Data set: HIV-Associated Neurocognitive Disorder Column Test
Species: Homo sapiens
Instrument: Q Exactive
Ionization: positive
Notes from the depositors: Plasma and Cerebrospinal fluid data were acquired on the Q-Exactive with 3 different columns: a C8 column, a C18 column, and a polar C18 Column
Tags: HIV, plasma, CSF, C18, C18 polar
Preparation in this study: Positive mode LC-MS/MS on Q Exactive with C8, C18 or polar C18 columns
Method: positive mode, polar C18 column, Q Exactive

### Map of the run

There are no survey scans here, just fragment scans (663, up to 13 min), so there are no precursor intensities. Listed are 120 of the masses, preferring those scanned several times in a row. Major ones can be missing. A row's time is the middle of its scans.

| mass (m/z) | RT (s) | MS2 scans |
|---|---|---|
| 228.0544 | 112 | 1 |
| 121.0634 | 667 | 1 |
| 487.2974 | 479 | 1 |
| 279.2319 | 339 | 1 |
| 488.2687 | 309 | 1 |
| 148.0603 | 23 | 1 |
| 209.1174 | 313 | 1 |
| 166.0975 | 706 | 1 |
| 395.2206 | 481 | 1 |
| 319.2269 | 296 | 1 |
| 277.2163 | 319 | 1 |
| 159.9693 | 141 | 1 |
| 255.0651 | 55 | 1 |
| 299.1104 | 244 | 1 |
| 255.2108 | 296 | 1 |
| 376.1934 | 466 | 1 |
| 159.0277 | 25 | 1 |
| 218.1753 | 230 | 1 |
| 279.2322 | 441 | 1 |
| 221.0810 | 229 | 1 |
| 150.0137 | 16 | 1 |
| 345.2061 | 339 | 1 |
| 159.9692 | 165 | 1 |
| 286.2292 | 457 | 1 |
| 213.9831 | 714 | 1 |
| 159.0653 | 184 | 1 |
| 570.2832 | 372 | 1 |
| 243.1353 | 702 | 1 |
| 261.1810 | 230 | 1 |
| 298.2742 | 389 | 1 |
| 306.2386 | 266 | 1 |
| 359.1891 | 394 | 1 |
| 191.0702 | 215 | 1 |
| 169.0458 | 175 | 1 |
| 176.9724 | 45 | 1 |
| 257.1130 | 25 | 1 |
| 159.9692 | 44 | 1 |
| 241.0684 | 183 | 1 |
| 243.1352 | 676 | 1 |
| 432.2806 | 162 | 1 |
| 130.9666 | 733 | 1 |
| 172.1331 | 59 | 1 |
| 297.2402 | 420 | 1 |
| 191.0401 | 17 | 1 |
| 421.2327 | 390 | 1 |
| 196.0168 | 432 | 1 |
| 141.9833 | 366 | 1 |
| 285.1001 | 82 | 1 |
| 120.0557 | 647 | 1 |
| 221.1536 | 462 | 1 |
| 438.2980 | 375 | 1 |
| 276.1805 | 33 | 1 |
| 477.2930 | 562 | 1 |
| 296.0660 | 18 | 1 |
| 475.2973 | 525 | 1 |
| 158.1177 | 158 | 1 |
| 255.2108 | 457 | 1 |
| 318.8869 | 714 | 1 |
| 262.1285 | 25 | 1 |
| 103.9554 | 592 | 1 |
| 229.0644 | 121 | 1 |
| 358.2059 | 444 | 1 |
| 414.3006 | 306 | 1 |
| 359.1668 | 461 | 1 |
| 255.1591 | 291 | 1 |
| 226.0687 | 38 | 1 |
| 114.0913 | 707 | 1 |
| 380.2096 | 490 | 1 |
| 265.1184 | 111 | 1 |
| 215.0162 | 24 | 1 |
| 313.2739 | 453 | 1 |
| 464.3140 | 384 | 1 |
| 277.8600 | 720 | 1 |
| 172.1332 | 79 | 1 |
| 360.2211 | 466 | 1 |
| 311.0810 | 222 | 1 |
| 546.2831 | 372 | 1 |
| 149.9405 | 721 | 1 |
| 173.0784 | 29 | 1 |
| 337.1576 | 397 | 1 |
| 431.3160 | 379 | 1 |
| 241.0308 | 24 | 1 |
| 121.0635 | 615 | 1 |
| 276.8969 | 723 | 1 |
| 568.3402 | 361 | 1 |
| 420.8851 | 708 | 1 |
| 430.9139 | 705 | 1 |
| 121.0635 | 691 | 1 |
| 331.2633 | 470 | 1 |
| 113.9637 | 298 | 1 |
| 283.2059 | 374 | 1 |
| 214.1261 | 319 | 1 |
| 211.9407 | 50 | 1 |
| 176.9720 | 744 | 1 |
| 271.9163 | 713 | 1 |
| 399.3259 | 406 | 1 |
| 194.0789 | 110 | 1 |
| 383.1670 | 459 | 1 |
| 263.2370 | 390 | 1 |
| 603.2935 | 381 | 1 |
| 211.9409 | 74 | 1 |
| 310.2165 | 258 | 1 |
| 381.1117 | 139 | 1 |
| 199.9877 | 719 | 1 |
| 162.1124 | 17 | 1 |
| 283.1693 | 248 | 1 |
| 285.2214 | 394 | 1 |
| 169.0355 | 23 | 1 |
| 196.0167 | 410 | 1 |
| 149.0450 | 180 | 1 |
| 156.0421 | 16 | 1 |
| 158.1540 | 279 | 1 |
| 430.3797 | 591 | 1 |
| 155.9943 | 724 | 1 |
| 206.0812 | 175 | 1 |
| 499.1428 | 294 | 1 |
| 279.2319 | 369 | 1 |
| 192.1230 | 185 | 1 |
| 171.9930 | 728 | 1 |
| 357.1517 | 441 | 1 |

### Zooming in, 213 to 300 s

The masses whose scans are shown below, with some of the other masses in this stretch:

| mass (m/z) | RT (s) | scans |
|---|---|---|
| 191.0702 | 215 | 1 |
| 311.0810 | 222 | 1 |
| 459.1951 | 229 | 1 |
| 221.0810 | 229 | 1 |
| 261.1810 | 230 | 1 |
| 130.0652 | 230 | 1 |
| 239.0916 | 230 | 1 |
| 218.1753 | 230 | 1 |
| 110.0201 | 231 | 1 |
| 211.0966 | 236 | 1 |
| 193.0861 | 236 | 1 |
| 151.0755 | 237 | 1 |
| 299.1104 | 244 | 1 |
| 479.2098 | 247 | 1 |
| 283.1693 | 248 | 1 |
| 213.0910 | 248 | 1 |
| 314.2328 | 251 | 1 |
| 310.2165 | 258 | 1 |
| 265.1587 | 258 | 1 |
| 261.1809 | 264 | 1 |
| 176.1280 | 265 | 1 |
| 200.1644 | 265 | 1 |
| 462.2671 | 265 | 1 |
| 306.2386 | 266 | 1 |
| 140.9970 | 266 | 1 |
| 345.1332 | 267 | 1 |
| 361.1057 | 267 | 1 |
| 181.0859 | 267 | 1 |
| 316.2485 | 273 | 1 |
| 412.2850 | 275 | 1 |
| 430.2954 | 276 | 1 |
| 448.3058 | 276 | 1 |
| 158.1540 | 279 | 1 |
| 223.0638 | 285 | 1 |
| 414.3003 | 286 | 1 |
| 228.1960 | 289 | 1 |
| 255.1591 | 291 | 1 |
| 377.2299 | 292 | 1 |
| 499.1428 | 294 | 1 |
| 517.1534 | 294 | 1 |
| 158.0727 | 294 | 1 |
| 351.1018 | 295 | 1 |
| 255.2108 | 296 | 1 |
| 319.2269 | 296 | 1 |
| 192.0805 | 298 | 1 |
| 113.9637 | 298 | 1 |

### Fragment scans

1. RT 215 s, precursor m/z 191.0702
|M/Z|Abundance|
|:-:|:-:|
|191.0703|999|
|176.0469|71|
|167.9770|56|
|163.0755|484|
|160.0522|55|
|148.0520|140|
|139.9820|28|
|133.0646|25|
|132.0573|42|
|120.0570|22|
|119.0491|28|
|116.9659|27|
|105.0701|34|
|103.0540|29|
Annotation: [M+H-H2O]+ of 3,4-Dimethoxycinnamic acid (C11H12O4); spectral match. c1cc(C=CC(=O)O)cc(OC)c1OC.
Annotated peaks: 103.0540 C8H7+ (loss of C3H4O3); 105.0701 C8H9+ (loss of C3H2O3); 119.0491 C8H7O+ (loss of C3H4O2); 133.0646 C9H9O+ (loss of C2H2O2); 148.0520 C9H8O2+•; 160.0522 C10H8O2+•; 163.0755 C10H11O2+ (loss of CO); 176.0469 C10H8O3+•; 191.0703 C11H11O3+ (precursor)

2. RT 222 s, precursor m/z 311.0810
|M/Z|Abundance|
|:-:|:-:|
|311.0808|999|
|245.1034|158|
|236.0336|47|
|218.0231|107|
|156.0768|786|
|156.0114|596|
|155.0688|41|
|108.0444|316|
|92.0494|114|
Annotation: C12H14N4O4S, seen as [M+H]+. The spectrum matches Sulfadimethoxine, COc1cc(NS(=O)(=O)c2ccc(N)cc2)nc(OC)n1 (MSI level 2). A positional isomer or stereoisomer could give the same spectrum.
Annotated peaks: 92.0494 C6H6N+ (piece *c1ccc(N)cc1); 108.0444 C6H6NO+; 156.0114 C6H6NO2S+ (piece *S(=O)(=O)c1ccc(N)cc1); 156.0768 C6H10N3O2+ (piece *Nc1cc(OC)nc(OC)n1); 218.0231 C6H8N3O4S+ (piece *S(=O)(=O)Nc1cc(OC)nc(OC)n1); 245.1034 C12H13N4O2+ (loss of H2O2S); 311.0808 C12H15N4O4S+ (precursor)

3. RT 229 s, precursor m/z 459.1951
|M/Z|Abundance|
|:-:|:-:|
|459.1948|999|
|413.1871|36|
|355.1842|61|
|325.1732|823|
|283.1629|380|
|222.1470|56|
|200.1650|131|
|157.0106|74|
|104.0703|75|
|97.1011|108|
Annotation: Losses from the precursor: C6H8O6 to 283.1629. Candidate ion formulas, none certain: C18H32N2NaO10+ 0.70. The first would be C18H32N2O10 as [M+Na]+. Under C18H32N2NaO10+: assigned product ions: 355.1842 C15H28N2NaO6+, 325.1732 C14H26N2NaO5+, 283.1629 C12H24N2NaO4+, 222.1470 C11H21NNaO2+, 200.1650 C11H22NO2+, 157.0106 C4H6NaO5+, 104.0703 C4H10NO2+, 97.1011 C7H13+.

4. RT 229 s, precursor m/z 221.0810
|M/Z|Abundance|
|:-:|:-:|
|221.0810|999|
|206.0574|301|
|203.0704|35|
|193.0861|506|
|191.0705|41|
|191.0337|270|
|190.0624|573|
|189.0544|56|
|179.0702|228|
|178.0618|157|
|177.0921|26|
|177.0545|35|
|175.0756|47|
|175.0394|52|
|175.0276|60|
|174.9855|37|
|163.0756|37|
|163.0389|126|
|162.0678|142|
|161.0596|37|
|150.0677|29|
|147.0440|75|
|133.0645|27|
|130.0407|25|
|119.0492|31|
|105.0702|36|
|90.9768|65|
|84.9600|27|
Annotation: [M+H-H2O]+ of 3,4,5-Trimethoxycinnamic acid (C12H14O5); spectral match. COc1cc(C=CC(=O)O)cc(OC)c1OC.
Annotated peaks: 133.0645 C9H9O+ (loss of C3H4O3); 147.0440 C9H7O2+ coumaroyl acylium; 161.0596 C10H9O2+ (loss of C2H4O2); 162.0678 C10H10O2+•; 163.0389 C9H7O3+ caffeoyl acylium; 163.0756 C10H11O2+ (loss of C2H2O2); 175.0394 C10H7O3+ (loss of C2H6O); 177.0545 C10H9O3+ feruloyl acylium; 178.0618 C10H10O3+•; 189.0544 C11H9O3+ (loss of CH4O); 190.0624 C11H10O3+•; 191.0337 C10H7O4+ (loss of C2H6); 191.0705 C11H11O3+ (loss of CH2O); 193.0861 C11H13O3+ (loss of CO); 206.0574 C11H10O4+•; 221.0810 C12H13O4+ (precursor)

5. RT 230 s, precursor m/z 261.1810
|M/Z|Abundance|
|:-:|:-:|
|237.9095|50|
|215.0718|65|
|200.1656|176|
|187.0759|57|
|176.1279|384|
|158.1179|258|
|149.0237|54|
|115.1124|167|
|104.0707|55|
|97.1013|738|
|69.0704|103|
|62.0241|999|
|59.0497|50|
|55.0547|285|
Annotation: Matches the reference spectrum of Carisoprodol. Formula C12H24N2O4, ion [M+H]+, structure CCCC(C)(COC(N)=O)COC(=O)NC(C)C. Isomers are not excluded.
Annotated peaks: 55.0547 C4H7+; 59.0497 C3H7O+; 62.0241 CH4NO2+; 69.0704 C5H9+; 97.1013 C7H13+; 104.0707 C4H10NO2+ (piece *OC(=O)NC(C)C); 115.1124 C7H15O+; 158.1179 C8H16NO2+ (piece *CC(C)(CCC)COC(N)=O); 176.1279 C8H18NO3+ (piece *OCC(C)(CCC)COC(N)=O); 200.1656 C11H22NO2+ (piece *CC(C)(CCC)COC(=O)NC(C)C)

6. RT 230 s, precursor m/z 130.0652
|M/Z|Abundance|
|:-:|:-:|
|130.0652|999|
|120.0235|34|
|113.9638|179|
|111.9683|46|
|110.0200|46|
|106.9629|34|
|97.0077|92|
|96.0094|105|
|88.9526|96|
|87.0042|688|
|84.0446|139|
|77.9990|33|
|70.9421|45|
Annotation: Best ion formula, uncertain: C9H8N+. This spectrum alone may not be enough to confirm it. Some main peaks are unassigned, so the spectrum may be mixed.

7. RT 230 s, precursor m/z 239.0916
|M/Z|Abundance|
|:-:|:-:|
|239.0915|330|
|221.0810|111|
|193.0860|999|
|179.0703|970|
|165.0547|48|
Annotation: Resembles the [M+H-H2O]+ spectrum of 3-hydroxy-4,6-nonadienoic acid (CCC=CC=CC(O)CC(=O)O, m/z 153.0910); the precursor differs by +C3H2O3. That gives C12H15O5+. The formula is firmer than the structure.
Annotated peaks: 165.0547 C9H9O3+ (loss of C3H6O2); 179.0703 C10H11O3+ (loss of C2H4O2); 193.0860 C11H13O3+ (loss of CH2O2); 221.0810 C12H13O4+ (loss of H2O); 239.0915 C12H15O5+ (precursor)

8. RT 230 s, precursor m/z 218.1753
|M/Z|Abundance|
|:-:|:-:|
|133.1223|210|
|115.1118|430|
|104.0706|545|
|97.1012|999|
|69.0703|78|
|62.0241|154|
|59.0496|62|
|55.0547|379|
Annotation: Ion formula C11H24NO3+; adduct and structure open. Likely class: Carboxylic acids and derivatives.
Annotated peaks: 55.0547 C4H7+; 59.0496 C3H7O+; 62.0241 CH4NO2+; 69.0703 C5H9+; 97.1012 C7H13+; 104.0706 C4H10NO2+; 115.1118 C7H15O+; 133.1223 C7H17O2+ (loss of C4H7NO)

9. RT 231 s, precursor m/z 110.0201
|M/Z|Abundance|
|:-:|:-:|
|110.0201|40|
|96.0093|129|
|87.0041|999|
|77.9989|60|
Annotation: Likely inorganic or metal-containing ion.

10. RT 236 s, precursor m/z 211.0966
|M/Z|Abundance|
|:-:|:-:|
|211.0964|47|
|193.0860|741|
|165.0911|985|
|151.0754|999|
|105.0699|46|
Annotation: [M+H]+ of C11H14O4; a weak lead is 3-(3,5-dimethoxyphenyl)propanoic acid, COc1cc(CCC(=O)O)cc(OC)c1 or something close to it.
Chance of each structure for C11H14O4 [M+H]+: 3-(3,5-dimethoxyphenyl)propanoic acid, COc1cc(CCC(=O)O)cc(OC)c1, p=38%; something else, p=62%
Annotated peaks: 105.0699 C8H9+; 151.0754 C9H11O2+ (loss of C2H4O2); 165.0911 C10H13O2+ (loss of CH2O2); 193.0860 C11H13O3+ (loss of H2O); 211.0964 C11H15O4+ (precursor)

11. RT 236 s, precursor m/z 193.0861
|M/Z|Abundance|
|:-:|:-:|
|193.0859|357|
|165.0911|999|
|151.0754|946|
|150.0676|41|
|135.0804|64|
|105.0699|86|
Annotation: Appears at about the same time as scan 10, and the two masses fit one molecule, C11H14O4, as [M+H]+ there and [M+H-H2O]+ here. That would make the ion C11H13O3+.
Annotated peaks: 105.0699 C8H9+ (loss of C3H4O3); 135.0804 C9H11O+ (loss of C2H2O2); 151.0754 C9H11O2+ (loss of C2H2O); 165.0911 C10H13O2+ (loss of CO); 193.0859 C11H13O3+ (precursor)

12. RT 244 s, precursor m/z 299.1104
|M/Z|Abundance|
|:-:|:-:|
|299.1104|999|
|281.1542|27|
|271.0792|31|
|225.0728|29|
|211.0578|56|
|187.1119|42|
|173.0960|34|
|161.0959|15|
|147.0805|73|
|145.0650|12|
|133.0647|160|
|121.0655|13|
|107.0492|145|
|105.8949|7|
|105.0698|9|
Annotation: Best ion formula, uncertain: C12H20NaO7+. This spectrum alone may not be enough to confirm it.
Chance of each structure for C12H20O7 [M+Na]+: Triethyl citrate, CCOC(=O)CC(O)(CC(=O)OCC)C(=O)OCC, p=47%; something else, p=53%
Annotated peaks: 105.0698 C8H9+; 107.0492 C7H7O+; 121.0655 C8H9O+; 133.0647 C9H9O+; 145.0650 C10H9O+; 147.0805 C10H11O+; 161.0959 C11H13O+; 211.0578 C8H12NaO5+ (loss of C4H8O2); 225.0728 C9H14NaO5+ (loss of C3H6O2); 271.0792 C10H16NaO7+ (loss of C2H4); 299.1104 C12H20NaO7+ (precursor)

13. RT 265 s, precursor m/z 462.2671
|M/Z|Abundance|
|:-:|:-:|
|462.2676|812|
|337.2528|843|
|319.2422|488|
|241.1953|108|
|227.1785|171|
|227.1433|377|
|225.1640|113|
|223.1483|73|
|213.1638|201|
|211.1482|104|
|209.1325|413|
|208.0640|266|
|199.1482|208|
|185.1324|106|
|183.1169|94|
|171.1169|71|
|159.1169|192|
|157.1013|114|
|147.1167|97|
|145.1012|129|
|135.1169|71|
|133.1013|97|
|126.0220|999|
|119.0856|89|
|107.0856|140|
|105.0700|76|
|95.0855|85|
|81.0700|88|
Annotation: Best ion formula, uncertain: C26H40NO4S+.
Annotated peaks: 81.0700 C6H9+; 95.0855 C7H11+; 105.0700 C8H9+; 107.0856 C8H11+; 119.0856 C9H11+; 126.0220 C2H8NO3S+; 133.1013 C10H13+; 135.1169 C10H15+; 145.1012 C11H13+; 147.1167 C11H15+; 157.1013 C12H13+; 159.1169 C12H15+; 171.1169 C13H15+; 183.1169 C14H15+; 185.1324 C14H17+; 199.1482 C15H19+; 208.0640 C7H14NO4S+; 209.1325 C16H17+; 211.1482 C16H19+; 213.1638 C16H21+; 223.1483 C17H19+; 225.1640 C17H21+; 227.1433 C16H19O+; 241.1953 C18H25+; 319.2422 C24H31+; 337.2528 C24H33O+; 462.2676 C26H40NO4S+ (precursor)

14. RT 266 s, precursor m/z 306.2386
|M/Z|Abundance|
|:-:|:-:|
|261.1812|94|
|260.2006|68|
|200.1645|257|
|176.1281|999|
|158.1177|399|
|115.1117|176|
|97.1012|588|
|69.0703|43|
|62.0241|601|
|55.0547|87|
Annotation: Ion C14H32N3O4+, likely [M+NH4]+ of C14H28N2O4; structure open. Likely class: Carboxylic acids and derivatives.
Annotated peaks: 55.0547 C4H7+; 62.0241 CH4NO2+; 69.0703 C5H9+; 97.1012 C7H13+; 115.1117 C7H15O+; 158.1177 C8H16NO2+; 176.1281 C8H18NO3+; 200.1645 C11H22NO2+; 261.1812 C12H25N2O4+ (loss of C2H7N)

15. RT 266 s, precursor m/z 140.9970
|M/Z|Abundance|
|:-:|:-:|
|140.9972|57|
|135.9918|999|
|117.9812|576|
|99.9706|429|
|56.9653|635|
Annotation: Likely metal adduct ion.

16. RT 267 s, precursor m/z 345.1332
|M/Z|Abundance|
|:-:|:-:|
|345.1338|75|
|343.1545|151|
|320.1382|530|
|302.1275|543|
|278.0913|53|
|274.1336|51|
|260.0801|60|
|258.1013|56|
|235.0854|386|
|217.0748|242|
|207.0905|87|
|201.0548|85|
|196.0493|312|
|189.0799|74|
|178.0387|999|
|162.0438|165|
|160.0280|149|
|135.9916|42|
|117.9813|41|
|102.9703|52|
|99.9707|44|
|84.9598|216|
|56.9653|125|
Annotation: Likely calcium adduct ion: CaC13H25N2O6+.

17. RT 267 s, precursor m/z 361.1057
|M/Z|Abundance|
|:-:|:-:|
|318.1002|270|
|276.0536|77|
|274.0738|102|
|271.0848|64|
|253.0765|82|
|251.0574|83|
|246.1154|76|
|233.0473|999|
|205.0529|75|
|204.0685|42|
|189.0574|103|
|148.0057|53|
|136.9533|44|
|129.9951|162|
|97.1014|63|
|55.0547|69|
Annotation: Likely iron adduct ion: FeC13H25N2O6+.

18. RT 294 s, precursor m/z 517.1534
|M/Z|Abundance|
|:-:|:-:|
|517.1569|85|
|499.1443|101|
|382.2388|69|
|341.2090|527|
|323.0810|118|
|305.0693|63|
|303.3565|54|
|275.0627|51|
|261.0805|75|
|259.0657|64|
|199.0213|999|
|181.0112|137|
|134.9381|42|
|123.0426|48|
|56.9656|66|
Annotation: Candidate ion formulas, none certain: C24H31ClN2NaO5S+ 0.20.

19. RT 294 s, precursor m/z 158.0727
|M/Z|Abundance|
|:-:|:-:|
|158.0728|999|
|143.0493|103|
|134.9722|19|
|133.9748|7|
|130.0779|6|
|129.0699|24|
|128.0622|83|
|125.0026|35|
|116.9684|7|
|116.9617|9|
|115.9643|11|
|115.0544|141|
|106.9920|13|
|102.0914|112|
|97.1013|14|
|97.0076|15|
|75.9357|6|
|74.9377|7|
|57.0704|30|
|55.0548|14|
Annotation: Losses from the precursor: CH2O to 128.0622. Fragments with one fitting formula: 129.0699 C10H9+, 115.0544 C9H7+, 97.1013 C7H13+.

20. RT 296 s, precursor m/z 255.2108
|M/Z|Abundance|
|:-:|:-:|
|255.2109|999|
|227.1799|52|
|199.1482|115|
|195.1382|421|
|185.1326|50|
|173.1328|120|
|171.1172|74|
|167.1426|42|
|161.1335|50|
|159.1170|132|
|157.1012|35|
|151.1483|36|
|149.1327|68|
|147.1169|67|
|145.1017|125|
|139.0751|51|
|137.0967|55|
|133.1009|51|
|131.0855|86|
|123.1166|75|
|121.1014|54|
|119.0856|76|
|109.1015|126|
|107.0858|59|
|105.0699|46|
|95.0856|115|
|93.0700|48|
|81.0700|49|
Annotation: Ion formula C19H27+; adduct and structure open.
Annotated peaks: 81.0700 C6H9+; 93.0700 C7H9+; 95.0856 C7H11+; 105.0699 C8H9+; 107.0858 C8H11+; 109.1015 C8H13+; 119.0856 C9H11+; 121.1014 C9H13+; 123.1166 C9H15+; 131.0855 C10H11+; 133.1009 C10H13+; 145.1017 C11H13+; 147.1169 C11H15+; 149.1327 C11H17+; 151.1483 C11H19+; 157.1012 C12H13+ (loss of C7H14); 159.1170 C12H15+ (loss of C7H12); 161.1335 C12H17+ (loss of C7H10); 171.1172 C13H15+ (loss of C6H12); 173.1328 C13H17+ (loss of C6H10); 185.1326 C14H17+ (loss of C5H10); 199.1482 C15H19+ (loss of C4H8); 227.1799 C17H23+ (loss of C2H4); 255.2109 C19H27+ (precursor)

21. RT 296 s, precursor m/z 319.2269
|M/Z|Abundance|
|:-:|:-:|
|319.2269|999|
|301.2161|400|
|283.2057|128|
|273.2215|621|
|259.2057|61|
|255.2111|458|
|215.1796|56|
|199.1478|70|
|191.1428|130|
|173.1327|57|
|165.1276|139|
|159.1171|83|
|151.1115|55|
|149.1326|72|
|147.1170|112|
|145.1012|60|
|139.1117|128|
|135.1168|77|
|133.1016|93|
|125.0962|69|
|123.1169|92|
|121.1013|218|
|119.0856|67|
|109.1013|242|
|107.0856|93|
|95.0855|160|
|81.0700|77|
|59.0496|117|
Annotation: Ion C20H31O3+, likely [M+H]+ of C20H30O3; structure open. Likely class: Prenol lipids.
Chance of each structure: Isosteviol, CC12CCC3C(CCC4C(C)(C(=O)O)CCCC34C)(CC1=O)C2 as [M+H]+, p=23%; Steviol, C=C1CC23CCC4C(C)(C(=O)O)CCCC4(C)C2CCC1(O)C3 as [M+H]+, p=12%; C=C1CCC2C(C)(C(=O)O)CCCC2(C)C1CCC(=CCO)CO as [M+H-H2O]+, p=8%; something else, p=57%
Annotated peaks: 59.0496 C3H7O+; 81.0700 C6H9+; 95.0855 C7H11+; 107.0856 C8H11+; 109.1013 C8H13+; 119.0856 C9H11+; 121.1013 C9H13+; 123.1169 C9H15+; 125.0962 C8H13O+; 133.1016 C10H13+; 135.1168 C10H15+; 139.1117 C9H15O+; 145.1012 C11H13+; 147.1170 C11H15+; 149.1326 C11H17+; 151.1115 C10H15O+; 159.1171 C12H15+; 165.1276 C11H17O+; 173.1327 C13H17+; 191.1428 C13H19O+; 199.1478 C15H19+; 215.1796 C16H23+; 255.2111 C19H27+ (loss of CH2O2 + H2O); 259.2057 C18H27O+ (loss of C2H4O2); 273.2215 C19H29O+ (loss of CH2O2); 283.2057 C20H27O+ (loss of 2 H2O); 301.2161 C20H29O2+ (loss of H2O); 319.2269 C20H31O3+ (precursor)

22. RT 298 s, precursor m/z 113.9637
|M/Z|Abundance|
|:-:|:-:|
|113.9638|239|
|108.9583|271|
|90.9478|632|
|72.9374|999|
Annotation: Likely iron adduct ion: FeC2H4NO+.

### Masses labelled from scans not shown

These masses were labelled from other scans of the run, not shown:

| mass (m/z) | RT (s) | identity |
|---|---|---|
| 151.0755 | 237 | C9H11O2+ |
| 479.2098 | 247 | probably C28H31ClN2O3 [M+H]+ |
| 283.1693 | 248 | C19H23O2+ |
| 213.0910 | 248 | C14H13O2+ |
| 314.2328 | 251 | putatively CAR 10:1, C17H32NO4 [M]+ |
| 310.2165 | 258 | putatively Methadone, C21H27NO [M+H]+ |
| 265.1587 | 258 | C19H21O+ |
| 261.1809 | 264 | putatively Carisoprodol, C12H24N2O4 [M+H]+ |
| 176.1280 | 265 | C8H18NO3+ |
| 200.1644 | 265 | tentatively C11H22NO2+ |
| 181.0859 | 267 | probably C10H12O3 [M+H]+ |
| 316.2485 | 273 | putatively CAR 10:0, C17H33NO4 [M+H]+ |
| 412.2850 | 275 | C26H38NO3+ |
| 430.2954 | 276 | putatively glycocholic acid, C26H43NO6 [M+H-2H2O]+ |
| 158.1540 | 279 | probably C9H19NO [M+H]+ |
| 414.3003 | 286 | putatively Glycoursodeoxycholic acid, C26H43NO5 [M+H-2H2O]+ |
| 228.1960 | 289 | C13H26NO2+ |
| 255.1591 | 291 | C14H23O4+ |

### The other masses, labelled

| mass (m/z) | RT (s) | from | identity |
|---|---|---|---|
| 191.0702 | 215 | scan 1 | putatively 3,4-Dimethoxycinnamic acid, C11H12O4 [M+H-H2O]+ |
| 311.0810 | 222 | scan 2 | putatively Sulfadimethoxine, C12H14N4O4S [M+H]+, often an added standard |
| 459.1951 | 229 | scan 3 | unassigned |
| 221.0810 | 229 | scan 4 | putatively 3,4,5-Trimethoxycinnamic acid, C12H14O5 [M+H-H2O]+ |
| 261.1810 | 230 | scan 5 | putatively Carisoprodol, C12H24N2O4 [M+H]+ |
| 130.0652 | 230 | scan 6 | tentatively C9H8N+ (the spectrum may be mixed) |
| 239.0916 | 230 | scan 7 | C12H15O5+ |
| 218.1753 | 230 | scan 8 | C11H24NO3+ |
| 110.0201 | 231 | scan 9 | probably an inorganic or metal-containing ion |
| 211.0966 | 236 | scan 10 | tentatively 3-(3,5-dimethoxyphenyl)propanoic acid or an isomer, C11H14O4 [M+H]+ |
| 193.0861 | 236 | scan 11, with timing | probably [M+H-H2O]+ of the molecule that gives 211.0966 (tentatively 3-(3,5-dimethoxyphenyl)propanoic acid or an isomer) |
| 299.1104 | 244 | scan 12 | tentatively C12H20NaO7+ |
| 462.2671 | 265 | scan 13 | tentatively C26H40NO4S+ |
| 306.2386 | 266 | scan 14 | probably C14H28N2O4 [M+NH4]+ |
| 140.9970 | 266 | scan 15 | probably a metal adduct ion |
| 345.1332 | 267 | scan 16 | probably a calcium adduct ion |
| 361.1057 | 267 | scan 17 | probably an iron adduct ion |
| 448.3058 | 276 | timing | probably [M+H-H2O]+ of the molecule that gives 430.2954 (putatively glycocholic acid) |
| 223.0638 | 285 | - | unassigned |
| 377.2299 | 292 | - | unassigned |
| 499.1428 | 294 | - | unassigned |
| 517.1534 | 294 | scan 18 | unassigned |
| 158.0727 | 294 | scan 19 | unassigned |
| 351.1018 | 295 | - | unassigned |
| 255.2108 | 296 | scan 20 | C19H27+ |
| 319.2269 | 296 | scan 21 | probably C20H30O3 [M+H]+ |
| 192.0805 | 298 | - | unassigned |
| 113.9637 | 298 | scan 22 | probably an iron adduct ion |

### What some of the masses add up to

- At 236 s, 2 masses probably come from one molecule, tentatively 3-(3,5-dimethoxyphenyl)propanoic acid or an isomer (C11H14O4): 211.0966 [M+H]+ and 193.0861 [M+H-H2O]+.
- At 276 s, 2 masses probably come from one molecule, putatively glycocholic acid (C26H43NO6): 430.2954 [M+H-2H2O]+ and 448.3058 [M+H-H2O]+.